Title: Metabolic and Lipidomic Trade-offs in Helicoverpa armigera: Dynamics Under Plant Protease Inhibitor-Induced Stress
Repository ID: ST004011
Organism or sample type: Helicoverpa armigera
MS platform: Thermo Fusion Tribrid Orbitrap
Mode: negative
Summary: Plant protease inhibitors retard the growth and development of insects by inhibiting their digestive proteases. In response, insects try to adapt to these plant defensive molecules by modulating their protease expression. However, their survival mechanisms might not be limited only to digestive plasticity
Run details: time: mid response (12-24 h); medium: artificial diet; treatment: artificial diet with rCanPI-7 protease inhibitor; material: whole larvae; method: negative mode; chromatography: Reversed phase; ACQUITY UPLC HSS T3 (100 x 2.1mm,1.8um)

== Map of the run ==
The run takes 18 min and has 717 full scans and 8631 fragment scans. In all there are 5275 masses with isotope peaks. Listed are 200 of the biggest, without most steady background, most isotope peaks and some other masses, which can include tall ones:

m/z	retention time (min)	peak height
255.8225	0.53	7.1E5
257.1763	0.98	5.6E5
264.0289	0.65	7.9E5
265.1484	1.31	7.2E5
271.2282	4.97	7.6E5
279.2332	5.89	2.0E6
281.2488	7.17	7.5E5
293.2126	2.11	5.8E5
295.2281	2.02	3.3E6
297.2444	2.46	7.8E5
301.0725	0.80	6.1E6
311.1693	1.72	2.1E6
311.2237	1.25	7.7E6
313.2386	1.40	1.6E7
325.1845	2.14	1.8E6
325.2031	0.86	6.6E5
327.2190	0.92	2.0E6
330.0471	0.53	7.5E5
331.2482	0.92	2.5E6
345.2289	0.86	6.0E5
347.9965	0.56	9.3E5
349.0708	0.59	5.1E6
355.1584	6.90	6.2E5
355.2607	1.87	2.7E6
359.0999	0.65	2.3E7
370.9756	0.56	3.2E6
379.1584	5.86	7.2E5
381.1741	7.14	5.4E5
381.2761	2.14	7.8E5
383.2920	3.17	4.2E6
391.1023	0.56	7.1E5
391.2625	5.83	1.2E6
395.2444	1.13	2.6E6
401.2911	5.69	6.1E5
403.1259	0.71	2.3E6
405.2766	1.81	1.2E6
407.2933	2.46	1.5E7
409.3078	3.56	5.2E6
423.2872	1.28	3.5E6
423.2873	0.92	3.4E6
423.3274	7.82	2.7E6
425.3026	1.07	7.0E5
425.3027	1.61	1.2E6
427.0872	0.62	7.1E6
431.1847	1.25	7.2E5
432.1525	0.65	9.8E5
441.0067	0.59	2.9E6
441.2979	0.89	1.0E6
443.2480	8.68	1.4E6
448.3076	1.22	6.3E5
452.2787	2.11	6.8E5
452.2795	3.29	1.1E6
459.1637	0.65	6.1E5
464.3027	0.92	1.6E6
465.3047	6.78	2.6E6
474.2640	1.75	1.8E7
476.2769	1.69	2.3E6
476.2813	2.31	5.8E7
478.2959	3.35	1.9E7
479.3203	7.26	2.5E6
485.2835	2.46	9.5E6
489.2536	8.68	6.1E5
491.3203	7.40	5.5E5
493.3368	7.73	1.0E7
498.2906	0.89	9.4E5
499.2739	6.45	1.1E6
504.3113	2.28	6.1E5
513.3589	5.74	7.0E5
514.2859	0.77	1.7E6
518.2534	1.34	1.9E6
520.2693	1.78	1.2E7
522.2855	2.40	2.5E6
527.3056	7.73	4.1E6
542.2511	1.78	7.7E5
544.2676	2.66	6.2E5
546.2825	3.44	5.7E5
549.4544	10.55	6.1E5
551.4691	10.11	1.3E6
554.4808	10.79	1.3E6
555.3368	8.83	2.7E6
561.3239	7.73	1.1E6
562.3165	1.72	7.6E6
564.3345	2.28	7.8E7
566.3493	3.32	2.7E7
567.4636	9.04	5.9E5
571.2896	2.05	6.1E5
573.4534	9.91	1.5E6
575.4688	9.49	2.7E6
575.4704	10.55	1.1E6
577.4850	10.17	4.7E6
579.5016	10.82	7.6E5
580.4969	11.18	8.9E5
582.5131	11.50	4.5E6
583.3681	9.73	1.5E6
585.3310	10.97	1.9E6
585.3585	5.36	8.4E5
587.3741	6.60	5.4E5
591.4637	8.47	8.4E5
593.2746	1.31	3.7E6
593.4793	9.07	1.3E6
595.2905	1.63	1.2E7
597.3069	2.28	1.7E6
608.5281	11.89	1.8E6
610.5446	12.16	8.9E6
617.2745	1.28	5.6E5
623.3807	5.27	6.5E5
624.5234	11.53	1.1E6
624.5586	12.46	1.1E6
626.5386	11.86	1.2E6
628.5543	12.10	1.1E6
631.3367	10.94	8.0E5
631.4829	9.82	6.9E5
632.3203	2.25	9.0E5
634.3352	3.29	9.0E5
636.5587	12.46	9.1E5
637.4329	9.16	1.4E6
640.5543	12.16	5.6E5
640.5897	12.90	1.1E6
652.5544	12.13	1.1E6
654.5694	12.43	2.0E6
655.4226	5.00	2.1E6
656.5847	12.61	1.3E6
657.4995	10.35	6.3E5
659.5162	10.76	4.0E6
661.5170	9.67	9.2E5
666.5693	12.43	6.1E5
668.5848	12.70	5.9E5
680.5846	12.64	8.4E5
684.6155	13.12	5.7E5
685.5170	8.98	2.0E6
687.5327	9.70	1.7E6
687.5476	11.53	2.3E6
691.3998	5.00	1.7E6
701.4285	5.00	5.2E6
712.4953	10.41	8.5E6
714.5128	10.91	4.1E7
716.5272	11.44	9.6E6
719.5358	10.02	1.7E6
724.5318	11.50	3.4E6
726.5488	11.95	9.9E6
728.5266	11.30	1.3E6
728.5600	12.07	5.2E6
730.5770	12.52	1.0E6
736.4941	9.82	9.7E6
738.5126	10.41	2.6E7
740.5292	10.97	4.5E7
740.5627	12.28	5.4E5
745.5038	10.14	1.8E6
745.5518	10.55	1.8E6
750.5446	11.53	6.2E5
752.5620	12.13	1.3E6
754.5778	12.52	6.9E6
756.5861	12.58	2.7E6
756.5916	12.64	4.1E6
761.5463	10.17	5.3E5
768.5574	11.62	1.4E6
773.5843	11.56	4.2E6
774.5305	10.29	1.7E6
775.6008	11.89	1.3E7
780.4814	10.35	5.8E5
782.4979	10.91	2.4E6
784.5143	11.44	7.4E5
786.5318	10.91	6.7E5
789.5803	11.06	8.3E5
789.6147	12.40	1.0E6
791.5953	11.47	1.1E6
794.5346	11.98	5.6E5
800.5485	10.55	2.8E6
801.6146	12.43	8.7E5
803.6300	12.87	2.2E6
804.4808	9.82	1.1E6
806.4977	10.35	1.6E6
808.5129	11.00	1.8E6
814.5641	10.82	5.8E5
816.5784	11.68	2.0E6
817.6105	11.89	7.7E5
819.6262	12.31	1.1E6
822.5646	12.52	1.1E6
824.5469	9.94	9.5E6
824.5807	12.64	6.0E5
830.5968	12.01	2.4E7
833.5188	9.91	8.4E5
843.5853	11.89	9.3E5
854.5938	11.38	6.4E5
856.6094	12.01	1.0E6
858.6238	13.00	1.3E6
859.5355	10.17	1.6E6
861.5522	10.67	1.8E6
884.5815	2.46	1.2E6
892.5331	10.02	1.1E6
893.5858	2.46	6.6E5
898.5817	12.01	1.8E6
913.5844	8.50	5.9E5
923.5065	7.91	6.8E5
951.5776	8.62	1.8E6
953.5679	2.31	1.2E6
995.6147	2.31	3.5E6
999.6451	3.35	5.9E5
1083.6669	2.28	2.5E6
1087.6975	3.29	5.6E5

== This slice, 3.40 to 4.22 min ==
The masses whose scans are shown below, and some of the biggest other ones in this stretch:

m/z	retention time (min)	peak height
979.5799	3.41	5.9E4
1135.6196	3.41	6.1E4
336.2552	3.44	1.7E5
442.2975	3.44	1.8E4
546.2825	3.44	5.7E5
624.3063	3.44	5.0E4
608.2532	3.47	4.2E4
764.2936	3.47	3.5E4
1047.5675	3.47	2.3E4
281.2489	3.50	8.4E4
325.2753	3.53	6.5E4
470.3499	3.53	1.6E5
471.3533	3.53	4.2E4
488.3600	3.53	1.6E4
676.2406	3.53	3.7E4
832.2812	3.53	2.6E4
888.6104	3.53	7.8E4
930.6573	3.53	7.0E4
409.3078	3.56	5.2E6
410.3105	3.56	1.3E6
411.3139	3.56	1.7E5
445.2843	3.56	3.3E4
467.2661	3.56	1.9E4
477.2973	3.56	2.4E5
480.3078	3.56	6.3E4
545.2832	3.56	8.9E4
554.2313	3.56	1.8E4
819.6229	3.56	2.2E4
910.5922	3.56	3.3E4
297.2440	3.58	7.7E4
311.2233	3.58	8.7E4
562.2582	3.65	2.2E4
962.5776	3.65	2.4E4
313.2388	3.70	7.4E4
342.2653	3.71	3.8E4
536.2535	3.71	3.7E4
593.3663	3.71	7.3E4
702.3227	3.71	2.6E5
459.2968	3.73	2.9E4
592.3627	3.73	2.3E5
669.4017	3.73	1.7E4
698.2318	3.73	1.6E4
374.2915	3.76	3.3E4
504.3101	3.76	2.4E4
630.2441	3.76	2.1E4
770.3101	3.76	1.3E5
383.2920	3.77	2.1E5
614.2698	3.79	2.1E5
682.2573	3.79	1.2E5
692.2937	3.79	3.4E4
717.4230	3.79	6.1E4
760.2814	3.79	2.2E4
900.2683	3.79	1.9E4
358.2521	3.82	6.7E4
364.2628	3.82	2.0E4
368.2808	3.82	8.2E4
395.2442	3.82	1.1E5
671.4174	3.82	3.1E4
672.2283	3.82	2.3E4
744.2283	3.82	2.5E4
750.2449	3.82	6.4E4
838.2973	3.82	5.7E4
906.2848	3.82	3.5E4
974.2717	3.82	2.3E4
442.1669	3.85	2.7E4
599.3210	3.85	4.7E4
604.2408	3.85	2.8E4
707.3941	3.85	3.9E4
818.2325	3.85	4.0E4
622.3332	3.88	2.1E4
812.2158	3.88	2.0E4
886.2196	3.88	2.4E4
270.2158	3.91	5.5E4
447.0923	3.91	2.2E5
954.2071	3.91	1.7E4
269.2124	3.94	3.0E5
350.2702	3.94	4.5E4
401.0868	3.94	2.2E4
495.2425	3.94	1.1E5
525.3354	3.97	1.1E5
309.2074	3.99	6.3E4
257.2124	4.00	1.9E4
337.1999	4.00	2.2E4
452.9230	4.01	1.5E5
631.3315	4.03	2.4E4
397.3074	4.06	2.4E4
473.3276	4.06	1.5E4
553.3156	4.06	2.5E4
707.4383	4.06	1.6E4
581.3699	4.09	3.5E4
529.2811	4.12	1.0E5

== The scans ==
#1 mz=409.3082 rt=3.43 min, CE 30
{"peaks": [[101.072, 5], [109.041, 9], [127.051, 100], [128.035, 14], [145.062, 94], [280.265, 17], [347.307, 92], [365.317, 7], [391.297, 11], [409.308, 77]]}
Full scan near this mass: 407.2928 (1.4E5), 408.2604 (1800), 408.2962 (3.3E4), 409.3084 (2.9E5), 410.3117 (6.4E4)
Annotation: Tentatively the lipid FA 18:1 amide of glutamine (C23H42N2O4, [M-H]-).
Peak assignments:
409.308 = C23H41N2O4- (precursor)
391.297 = C23H39N2O3- (H2O lost)
365.317 = C22H41N2O2- (CO2 lost)
347.307 = C22H39N2O- (CH2O3 lost)
280.265 = C18H34NO-
145.062 = C5H9N2O3-
128.035 = C5H6NO3-
127.051 = C5H7N2O2-
109.041 = C5H5N2O-
101.072 = C4H9N2O-

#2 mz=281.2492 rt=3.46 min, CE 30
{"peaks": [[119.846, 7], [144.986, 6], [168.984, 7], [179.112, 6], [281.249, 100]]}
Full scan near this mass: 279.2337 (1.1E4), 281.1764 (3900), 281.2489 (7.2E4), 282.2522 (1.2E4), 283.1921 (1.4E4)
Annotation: The ion is C18H33O2-. Possibly formed in the source.

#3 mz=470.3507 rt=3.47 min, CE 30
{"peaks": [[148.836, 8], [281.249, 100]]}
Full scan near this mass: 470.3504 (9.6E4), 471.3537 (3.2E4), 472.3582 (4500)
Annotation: Tentative composition C26H48NO6-. A better scan would help confirm this.
Peak assignments:
281.249 = C18H33O2-

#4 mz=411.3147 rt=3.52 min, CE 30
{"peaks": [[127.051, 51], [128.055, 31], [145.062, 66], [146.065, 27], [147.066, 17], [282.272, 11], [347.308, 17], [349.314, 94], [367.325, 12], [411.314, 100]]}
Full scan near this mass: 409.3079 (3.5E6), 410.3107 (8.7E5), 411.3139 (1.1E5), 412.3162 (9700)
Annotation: Tentative composition C23H41N2O4-. What was isolated is the M+2 isotope of that ion.

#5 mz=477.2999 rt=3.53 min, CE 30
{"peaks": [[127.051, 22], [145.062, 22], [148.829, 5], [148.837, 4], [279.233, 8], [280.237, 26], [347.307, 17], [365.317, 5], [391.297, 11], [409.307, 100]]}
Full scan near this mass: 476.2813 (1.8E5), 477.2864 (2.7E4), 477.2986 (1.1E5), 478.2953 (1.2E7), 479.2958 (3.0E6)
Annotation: No confident formula. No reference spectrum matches.

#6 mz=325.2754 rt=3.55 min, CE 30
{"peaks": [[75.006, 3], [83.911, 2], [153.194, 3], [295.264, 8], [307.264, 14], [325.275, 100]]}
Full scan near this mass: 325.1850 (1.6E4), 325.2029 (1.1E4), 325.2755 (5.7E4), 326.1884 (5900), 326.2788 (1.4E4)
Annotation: The ion is C20H37O3-.
Structure candidates for C20H38O3 [M-H]-, most likely first:
18-(oxiran-2-yl)octadecanoic acid, O=C(O)CCCCCCCCCCCCCCCCCC1CO1 (37%)
other (63%)
Peak assignments:
325.275 = C20H37O3- (precursor)
307.264 = C20H35O2- (H2O lost)
295.264 = C19H35O2- (CH2O lost)

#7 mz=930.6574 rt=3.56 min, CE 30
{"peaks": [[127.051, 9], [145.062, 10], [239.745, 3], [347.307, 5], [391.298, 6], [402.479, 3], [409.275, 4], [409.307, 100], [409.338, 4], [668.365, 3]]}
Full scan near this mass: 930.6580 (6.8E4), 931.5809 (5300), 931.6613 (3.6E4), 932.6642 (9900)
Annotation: No confident formula. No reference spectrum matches.

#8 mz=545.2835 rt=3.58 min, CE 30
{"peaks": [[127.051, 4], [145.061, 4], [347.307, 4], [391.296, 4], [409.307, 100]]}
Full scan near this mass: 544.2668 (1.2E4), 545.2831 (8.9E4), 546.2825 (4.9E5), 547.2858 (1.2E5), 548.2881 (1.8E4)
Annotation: No confident formula. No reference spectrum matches.

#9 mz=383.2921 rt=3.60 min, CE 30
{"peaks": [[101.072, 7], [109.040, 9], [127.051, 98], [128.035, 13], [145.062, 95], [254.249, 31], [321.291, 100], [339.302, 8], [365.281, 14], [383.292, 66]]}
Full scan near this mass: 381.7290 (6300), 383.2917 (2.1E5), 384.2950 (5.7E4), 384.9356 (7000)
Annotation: [M-H]- of C21H40N2O4; probably Gln-C16:0, CCCCCCCCCCCCCCCC(=O)NC(CCC(N)=O)C(=O)O or a near isomer. Class: Carboxylic acids and derivatives.
Peak assignments:
383.292 = C21H39N2O4- (precursor)
365.281 = C21H37N2O3- (H2O lost)
339.302 = C20H39N2O2- (CO2 lost)
321.291 = C20H37N2O- (CH2O3 lost)
254.249 = C16H32NO-
145.062 = C5H9N2O3-
128.035 = C5H6NO3-
127.051 = C5H7N2O2-
109.040 = C5H5N2O-
101.072 = C4H9N2O-

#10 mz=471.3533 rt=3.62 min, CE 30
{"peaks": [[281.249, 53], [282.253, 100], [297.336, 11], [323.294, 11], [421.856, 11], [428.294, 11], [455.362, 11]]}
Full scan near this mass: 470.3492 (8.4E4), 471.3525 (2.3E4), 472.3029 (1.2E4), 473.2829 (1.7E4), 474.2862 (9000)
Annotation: Tentative composition C26H48NO6-. What was isolated is the M+1 isotope of that ion.

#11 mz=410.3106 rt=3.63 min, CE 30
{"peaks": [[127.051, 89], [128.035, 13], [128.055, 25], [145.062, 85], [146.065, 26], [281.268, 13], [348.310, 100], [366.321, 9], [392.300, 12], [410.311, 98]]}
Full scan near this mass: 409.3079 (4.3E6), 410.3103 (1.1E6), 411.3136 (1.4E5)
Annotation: The ion is C23H41N2O4-. What was isolated is the M+1 isotope of that ion.

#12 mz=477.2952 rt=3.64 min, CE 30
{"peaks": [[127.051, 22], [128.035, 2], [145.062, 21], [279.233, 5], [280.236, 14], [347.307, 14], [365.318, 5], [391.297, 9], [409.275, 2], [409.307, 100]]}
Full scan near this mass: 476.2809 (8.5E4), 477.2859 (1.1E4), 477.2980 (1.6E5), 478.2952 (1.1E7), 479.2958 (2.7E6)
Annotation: No confident formula. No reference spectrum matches.

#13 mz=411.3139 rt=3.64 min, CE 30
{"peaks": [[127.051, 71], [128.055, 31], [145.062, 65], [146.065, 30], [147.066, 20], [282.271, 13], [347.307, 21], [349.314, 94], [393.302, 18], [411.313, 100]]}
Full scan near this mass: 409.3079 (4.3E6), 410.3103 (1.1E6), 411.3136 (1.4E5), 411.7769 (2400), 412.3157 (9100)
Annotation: Neutral losses: H2O to 393.302, C5H7NO3 to 282.271. No confident formula. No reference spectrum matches.

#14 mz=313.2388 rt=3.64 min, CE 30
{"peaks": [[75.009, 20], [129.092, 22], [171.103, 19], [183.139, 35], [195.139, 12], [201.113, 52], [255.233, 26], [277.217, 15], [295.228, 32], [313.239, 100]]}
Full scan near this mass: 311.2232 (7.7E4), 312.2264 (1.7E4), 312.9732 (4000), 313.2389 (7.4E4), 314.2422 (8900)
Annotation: Probably FA 18:1;O2, C18H34O4, as [M-H]-.
Peak assignments:
313.239 = C18H33O4- (precursor)
295.228 = C18H31O3- (H2O lost)
277.217 = C18H29O2- (2 H2O lost)
255.233 = C16H31O2- (C2H2O2 lost)
201.113 = C10H17O4-
195.139 = C12H19O2-
183.139 = C11H19O2-
171.103 = C9H15O3-
129.092 = C7H13O2-
75.009 = C2H3O3-

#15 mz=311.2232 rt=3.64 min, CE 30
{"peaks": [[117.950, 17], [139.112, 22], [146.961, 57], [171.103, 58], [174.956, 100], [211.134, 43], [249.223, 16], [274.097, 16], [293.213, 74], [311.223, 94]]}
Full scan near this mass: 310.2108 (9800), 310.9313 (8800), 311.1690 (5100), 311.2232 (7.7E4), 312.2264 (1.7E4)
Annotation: Tentative composition C18H31O4-.

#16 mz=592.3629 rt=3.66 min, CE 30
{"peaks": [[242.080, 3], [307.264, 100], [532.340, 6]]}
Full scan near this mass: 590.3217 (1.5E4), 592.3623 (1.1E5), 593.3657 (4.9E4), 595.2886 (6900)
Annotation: Fragments are those of a lysophosphatidylcholine. Mass fits LPC 20:2, C28H54NO7P, as [M+HCOO]-.
Peak assignments:
532.340 = C27H51NO7P- (C2H4O2 lost)
307.264 = C20H35O2-

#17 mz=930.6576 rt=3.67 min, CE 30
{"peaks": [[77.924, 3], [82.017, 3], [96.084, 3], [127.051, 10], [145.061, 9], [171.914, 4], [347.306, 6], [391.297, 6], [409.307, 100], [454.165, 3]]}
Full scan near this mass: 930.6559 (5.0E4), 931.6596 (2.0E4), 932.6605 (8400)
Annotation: No confident formula. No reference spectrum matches.

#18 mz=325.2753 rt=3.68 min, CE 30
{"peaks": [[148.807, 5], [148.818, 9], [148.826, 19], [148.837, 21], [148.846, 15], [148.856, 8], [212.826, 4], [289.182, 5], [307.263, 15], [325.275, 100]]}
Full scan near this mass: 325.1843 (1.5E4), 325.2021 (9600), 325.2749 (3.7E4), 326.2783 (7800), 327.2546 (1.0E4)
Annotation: C20H37O3-; most likely C20H38O3 as [M-H]-. No structure assigned.

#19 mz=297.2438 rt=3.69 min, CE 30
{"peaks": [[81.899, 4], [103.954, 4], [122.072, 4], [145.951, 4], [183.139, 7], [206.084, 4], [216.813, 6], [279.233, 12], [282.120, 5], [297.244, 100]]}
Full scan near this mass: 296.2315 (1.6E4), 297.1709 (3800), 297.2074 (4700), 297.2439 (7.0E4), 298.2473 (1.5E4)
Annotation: The ion is C18H33O3-.

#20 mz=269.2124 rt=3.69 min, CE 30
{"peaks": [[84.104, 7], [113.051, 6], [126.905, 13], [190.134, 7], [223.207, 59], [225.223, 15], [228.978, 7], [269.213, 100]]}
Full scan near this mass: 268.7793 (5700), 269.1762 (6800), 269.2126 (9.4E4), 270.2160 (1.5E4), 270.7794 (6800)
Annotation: The ion is C16H29O3-. A better scan would help confirm this.
Peak assignments:
269.213 = C16H29O3- (precursor)
225.223 = C15H29O- (CO2 lost)
223.207 = C15H27O- (CH2O2 lost)

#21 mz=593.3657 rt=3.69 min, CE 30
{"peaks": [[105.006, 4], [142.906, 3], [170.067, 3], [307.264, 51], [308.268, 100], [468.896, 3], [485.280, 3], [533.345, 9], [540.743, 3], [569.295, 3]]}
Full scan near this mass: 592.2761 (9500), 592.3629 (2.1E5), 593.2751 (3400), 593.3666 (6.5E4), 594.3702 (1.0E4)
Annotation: The ion is C29H55NO9P-. What was isolated is the M+1 isotope of that ion.

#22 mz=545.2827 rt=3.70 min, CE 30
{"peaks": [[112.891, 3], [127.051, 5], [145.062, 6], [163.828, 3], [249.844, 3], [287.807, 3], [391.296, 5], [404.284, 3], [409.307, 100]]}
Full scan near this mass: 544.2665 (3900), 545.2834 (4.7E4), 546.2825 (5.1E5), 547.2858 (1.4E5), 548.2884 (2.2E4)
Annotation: No confident formula. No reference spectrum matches.

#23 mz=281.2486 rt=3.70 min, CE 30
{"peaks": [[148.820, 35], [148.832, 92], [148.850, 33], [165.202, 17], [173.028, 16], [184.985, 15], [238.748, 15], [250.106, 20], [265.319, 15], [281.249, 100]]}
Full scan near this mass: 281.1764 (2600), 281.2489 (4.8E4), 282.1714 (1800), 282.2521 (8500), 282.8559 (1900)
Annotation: This mass peaks at the same time as that of scan 3, which has this ion among its fragments, so it may be a piece broken off in the ion source. Without that clue: The ion is C18H33O2-. Possibly formed in the source. Much of the strong signal is not assigned to this ion.

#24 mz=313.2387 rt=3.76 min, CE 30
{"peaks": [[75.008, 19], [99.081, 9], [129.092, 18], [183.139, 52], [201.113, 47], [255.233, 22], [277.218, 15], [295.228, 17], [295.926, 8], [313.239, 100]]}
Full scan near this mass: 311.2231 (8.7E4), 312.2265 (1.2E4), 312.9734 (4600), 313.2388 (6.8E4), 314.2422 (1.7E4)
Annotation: Probably FA 18:1;O2, C18H34O4, as [M-H]-.
Peak assignments:
313.239 = C18H33O4- (precursor)
295.228 = C18H31O3- (H2O lost)
277.218 = C18H29O2- (2 H2O lost)
255.233 = C16H31O2- (C2H2O2 lost)
201.113 = C10H17O4-
183.139 = C11H19O2-
129.092 = C7H13O2-
99.081 = C6H11O-
75.008 = C2H3O3-

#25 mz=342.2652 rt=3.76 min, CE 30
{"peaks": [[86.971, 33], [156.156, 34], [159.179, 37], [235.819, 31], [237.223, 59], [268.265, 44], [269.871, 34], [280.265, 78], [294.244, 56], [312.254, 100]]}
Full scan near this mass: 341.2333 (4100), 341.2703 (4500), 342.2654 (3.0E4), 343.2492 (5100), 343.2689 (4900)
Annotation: [M-H]- of C19H37NO4; probably Ser-C16:0, CCCCCCCCCCCCCCCC(=O)NC(CO)C(=O)O or a near isomer. Class: Carboxylic acids and derivatives.
Peak assignments:
312.254 = C18H34NO3- (CH2O lost)
294.244 = C18H32NO2- (CH4O2 lost)
280.265 = C18H34NO- (CH2O3 lost)
268.265 = C17H34NO- (C2H2O3 lost)
237.223 = C16H29O-

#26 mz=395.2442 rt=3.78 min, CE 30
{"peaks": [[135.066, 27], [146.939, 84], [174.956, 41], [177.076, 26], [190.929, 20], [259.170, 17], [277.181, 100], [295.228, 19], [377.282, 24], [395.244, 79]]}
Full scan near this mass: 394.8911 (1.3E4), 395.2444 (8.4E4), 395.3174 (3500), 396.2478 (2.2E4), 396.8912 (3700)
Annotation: [M-H]- of C22H36O6; best candidate, uncertain: CC(C)(C)c1cc(CCC(=O)OCC(CO)(CO)CO)cc(C(C)(C)C)c1O.

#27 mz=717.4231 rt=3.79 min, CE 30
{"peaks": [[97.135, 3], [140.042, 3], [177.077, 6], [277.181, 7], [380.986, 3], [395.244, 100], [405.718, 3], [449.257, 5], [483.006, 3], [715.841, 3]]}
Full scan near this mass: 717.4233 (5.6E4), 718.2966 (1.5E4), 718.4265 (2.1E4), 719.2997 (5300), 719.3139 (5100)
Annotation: Ranked ion formulas (unconfirmed): C40H61O11-, score 0.74. Assuming C40H61O11-: assigned ions: 449.257 C25H37O7-, 395.244 C22H35O6-, 277.181 C17H25O3-, 177.077 C7H13O5-. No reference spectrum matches.

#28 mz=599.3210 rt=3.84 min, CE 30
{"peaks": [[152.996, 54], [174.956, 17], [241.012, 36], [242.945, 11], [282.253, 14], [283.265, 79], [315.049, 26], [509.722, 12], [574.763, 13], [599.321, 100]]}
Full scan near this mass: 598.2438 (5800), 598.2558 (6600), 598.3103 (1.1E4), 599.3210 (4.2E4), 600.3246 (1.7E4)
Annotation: lysophosphatidylinositol; LPI 18:0; C27H53O12P; [M-H]-.
Peak assignments:
599.321 = C27H52O12P- (precursor)
315.049 = C9H16O10P-
283.265 = C18H35O2-
241.012 = C6H10O8P-
152.996 = C3H6O5P-

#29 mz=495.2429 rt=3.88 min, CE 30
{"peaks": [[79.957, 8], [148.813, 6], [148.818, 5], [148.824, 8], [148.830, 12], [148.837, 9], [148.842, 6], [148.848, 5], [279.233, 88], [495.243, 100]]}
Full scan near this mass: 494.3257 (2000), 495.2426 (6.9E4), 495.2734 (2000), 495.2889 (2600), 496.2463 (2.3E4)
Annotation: Ranked ion formulas (unconfirmed): C26H39O7S-, score 0.17. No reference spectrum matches.

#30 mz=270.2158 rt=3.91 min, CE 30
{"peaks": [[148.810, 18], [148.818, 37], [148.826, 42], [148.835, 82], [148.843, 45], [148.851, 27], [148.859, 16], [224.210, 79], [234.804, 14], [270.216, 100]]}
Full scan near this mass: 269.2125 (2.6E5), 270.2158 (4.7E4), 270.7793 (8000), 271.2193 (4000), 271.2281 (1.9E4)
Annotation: Tentative composition C16H29O3-. What was isolated is the M+1 isotope of that ion.

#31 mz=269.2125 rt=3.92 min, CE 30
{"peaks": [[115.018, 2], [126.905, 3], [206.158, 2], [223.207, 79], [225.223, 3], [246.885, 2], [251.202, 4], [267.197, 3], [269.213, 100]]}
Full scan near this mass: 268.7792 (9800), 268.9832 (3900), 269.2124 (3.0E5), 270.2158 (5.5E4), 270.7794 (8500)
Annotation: The ion is C16H29O3-.
Peak assignments:
269.213 = C16H29O3- (precursor)
251.202 = C16H27O2- (H2O lost)
225.223 = C15H29O- (CO2 lost)
223.207 = C15H27O- (CH2O2 lost)

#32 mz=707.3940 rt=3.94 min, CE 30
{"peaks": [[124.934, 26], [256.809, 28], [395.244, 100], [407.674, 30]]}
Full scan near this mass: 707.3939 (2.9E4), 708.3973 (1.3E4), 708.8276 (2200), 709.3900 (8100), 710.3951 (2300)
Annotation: Tentative composition C41H51N6O5-.
Structure candidates for C41H52N6O5 [M-H]-, most likely first:
Palinavir, CC(C)C(NC(=O)c1ccc2ccccc2n1)C(=O)NC(Cc1ccccc1)C(O)CN1CCC(OCc2ccncc2)CC1C(=O)NC(C)(C)C (36%)
other (64%)
Peak assignments:
395.244 = C23H31N4O2-

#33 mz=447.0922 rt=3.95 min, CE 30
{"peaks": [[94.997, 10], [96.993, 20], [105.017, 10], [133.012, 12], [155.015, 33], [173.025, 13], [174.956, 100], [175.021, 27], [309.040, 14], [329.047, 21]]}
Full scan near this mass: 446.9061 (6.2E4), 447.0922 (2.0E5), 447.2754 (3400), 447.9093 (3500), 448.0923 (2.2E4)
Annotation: Likely inorganic or metal-containing ion. A better scan would help confirm this.

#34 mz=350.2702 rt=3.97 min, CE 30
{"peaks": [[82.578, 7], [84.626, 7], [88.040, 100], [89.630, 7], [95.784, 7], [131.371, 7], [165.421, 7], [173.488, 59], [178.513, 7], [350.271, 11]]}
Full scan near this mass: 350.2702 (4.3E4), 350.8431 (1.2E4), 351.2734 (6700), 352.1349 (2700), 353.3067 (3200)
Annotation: Probably FA 18:2 amide of alanine, C21H37NO3, as [M-H]-. A better scan would help confirm this.
Peak assignments:
350.271 = C21H36NO3- (precursor)
88.040 = C3H6NO2-

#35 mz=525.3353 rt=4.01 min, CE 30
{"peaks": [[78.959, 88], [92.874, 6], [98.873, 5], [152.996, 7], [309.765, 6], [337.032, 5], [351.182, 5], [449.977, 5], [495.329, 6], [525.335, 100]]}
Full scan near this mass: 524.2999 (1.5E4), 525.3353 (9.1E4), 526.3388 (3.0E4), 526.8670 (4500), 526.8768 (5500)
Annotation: Ranked ion formulas (unconfirmed): C29H50O6P-, score 0.87. If right, neutral C29H51O6P, [M-H]-. Assuming C29H50O6P-: peaks explained: 152.996 C3H6O5P-, 78.959 O3P-. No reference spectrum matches.

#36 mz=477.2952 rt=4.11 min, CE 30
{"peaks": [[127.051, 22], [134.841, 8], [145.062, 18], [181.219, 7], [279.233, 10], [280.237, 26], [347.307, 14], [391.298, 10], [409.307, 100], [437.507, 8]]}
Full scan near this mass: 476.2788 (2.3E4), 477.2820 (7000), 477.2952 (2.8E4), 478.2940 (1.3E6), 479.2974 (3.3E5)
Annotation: No confident formula. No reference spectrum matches.

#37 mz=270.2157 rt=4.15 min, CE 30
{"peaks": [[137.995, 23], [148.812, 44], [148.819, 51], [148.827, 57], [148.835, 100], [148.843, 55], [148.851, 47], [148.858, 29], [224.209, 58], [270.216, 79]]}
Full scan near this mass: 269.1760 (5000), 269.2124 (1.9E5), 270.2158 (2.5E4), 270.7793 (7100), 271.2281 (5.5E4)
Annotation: The ion is C16H29O3-. What was isolated is the M+1 isotope of that ion.

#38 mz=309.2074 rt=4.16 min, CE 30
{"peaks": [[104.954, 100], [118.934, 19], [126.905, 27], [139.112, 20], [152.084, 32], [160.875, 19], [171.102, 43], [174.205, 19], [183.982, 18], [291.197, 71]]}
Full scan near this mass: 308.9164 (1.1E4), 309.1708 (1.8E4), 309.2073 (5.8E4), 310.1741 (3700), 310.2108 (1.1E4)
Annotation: Tentative composition C18H29O4-. Much of the strong signal is not assigned to this ion.

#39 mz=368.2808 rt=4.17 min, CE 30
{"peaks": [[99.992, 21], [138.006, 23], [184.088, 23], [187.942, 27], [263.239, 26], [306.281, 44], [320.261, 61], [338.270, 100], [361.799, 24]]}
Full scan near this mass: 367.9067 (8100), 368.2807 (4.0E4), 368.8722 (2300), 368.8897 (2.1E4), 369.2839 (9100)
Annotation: C21H38NO4-; most likely C21H39NO4 as [M-H]-. No structure assigned. Class: Carboxylic acids and derivatives.
Peak assignments:
338.270 = C20H36NO3- (CH2O lost)
320.261 = C20H34NO2- (CH4O2 lost)
306.281 = C20H36NO- (CH2O3 lost)
263.239 = C18H31O-

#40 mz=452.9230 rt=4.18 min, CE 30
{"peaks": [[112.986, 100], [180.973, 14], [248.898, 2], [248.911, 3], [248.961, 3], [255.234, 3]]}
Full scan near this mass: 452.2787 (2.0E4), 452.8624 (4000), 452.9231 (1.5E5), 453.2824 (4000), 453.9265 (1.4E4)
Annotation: Likely inorganic or metal-containing ion.

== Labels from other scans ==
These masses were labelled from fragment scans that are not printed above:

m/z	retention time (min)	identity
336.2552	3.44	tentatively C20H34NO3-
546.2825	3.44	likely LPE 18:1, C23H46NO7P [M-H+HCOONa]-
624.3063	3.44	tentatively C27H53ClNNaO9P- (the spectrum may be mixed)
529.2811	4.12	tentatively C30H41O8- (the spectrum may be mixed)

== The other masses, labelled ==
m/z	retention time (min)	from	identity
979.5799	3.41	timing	probably [2M+Na-2H]- of the molecule that gives 546.2825 (likely LPE 18:1)
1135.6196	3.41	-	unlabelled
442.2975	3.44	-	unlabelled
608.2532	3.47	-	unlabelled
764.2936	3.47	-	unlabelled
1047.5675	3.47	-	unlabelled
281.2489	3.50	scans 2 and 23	probably C18H33O2-
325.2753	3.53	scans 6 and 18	probably C20H38O3 [M-H]-
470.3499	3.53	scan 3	tentatively C26H48NO6-
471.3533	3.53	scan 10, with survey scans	probably an isotope peak of 470.3499
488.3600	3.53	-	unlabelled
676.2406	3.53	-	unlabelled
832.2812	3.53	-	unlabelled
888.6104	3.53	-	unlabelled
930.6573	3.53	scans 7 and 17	unlabelled
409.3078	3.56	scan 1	tentatively FA 18:1 amide of glutamine, C23H42N2O4 [M-H]-
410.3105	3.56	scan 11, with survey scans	probably an isotope peak of 409.3078
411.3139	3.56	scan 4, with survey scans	probably an isotope peak of 409.3078
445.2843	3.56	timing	probably [M+Cl]- of the molecule that gives 409.3078 (tentatively FA 18:1 amide of glutamine)
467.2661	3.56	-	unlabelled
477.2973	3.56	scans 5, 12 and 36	unlabelled
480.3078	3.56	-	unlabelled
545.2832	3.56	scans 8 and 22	unlabelled
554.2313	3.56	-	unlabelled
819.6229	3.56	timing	probably [2M-H]- of the molecule that gives 409.3078 (tentatively FA 18:1 amide of glutamine)
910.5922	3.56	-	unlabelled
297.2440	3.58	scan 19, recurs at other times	probably C18H33O3- (perhaps background, or a peak's tail)
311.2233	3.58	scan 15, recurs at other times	tentatively C18H31O4- (perhaps background, or a peak's tail)
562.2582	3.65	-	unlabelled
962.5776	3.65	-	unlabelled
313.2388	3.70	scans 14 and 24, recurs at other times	likely FA 18:1;O2, C18H34O4 [M-H]- (perhaps background, or a peak's tail)
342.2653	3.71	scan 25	likely Ser-C16:0 or an isomer, C19H37NO4 [M-H]-
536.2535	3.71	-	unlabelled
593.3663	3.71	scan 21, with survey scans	probably an isotope peak of 592.3627
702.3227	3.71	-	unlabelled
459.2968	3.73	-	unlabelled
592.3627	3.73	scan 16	LPC 20:2, C28H54NO7P [M+HCOO]-
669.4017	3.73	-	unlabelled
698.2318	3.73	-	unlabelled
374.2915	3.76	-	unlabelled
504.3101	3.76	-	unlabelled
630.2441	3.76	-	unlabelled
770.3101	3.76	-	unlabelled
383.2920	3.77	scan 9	likely Gln-C16:0 or an isomer, C21H40N2O4 [M-H]-
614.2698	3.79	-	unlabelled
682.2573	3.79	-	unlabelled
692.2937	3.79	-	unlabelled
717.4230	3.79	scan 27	unlabelled
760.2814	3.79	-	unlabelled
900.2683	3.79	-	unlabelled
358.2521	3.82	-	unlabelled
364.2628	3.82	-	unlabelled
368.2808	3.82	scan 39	probably C21H39NO4 [M-H]-
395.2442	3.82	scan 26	tentatively CC(C)(C)c1cc(CCC(=O)OCC(CO)(CO)CO)cc(C(C)(C)C)c1O, C22H36O6 [M-H]-, usually a lab contaminant
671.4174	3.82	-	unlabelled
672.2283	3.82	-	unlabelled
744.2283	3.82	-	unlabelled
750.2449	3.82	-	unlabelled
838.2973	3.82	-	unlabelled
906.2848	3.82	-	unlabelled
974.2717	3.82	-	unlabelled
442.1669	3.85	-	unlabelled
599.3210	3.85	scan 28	LPI 18:0, C27H53O12P [M-H]-
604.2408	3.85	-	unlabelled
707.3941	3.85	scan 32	tentatively C41H51N6O5-
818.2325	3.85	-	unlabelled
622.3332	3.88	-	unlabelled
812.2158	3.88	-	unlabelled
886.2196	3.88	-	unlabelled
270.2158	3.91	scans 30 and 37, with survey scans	probably an isotope peak of 269.2124
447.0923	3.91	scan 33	probably an inorganic or metal-containing ion
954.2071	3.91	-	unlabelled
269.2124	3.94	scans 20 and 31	probably C16H29O3-
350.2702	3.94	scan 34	likely FA 18:2 amide of alanine, C21H37NO3 [M-H]-
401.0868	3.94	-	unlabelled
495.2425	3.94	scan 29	unlabelled
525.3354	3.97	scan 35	unlabelled
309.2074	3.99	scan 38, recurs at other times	tentatively C18H29O4- (the spectrum may be mixed) (perhaps background, or a peak's tail)
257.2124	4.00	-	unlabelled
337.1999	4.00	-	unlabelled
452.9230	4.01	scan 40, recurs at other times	probably an inorganic or metal-containing ion (perhaps background, or a peak's tail)
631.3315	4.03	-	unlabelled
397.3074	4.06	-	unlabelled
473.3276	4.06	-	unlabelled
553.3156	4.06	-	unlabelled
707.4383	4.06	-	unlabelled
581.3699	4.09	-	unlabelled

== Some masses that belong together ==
- At 3.44 min, 2 masses probably come from one molecule, likely LPE 18:1 (C23H46NO7P): 546.2825 [M-H+HCOONa]- and 979.5799 [2M+Na-2H]-.
- At 3.56 min, 3 masses probably come from one molecule, tentatively FA 18:1 amide of glutamine (C23H42N2O4): 409.3078 [M-H]-, 445.2843 [M+Cl]- and 819.6229 [2M-H]-.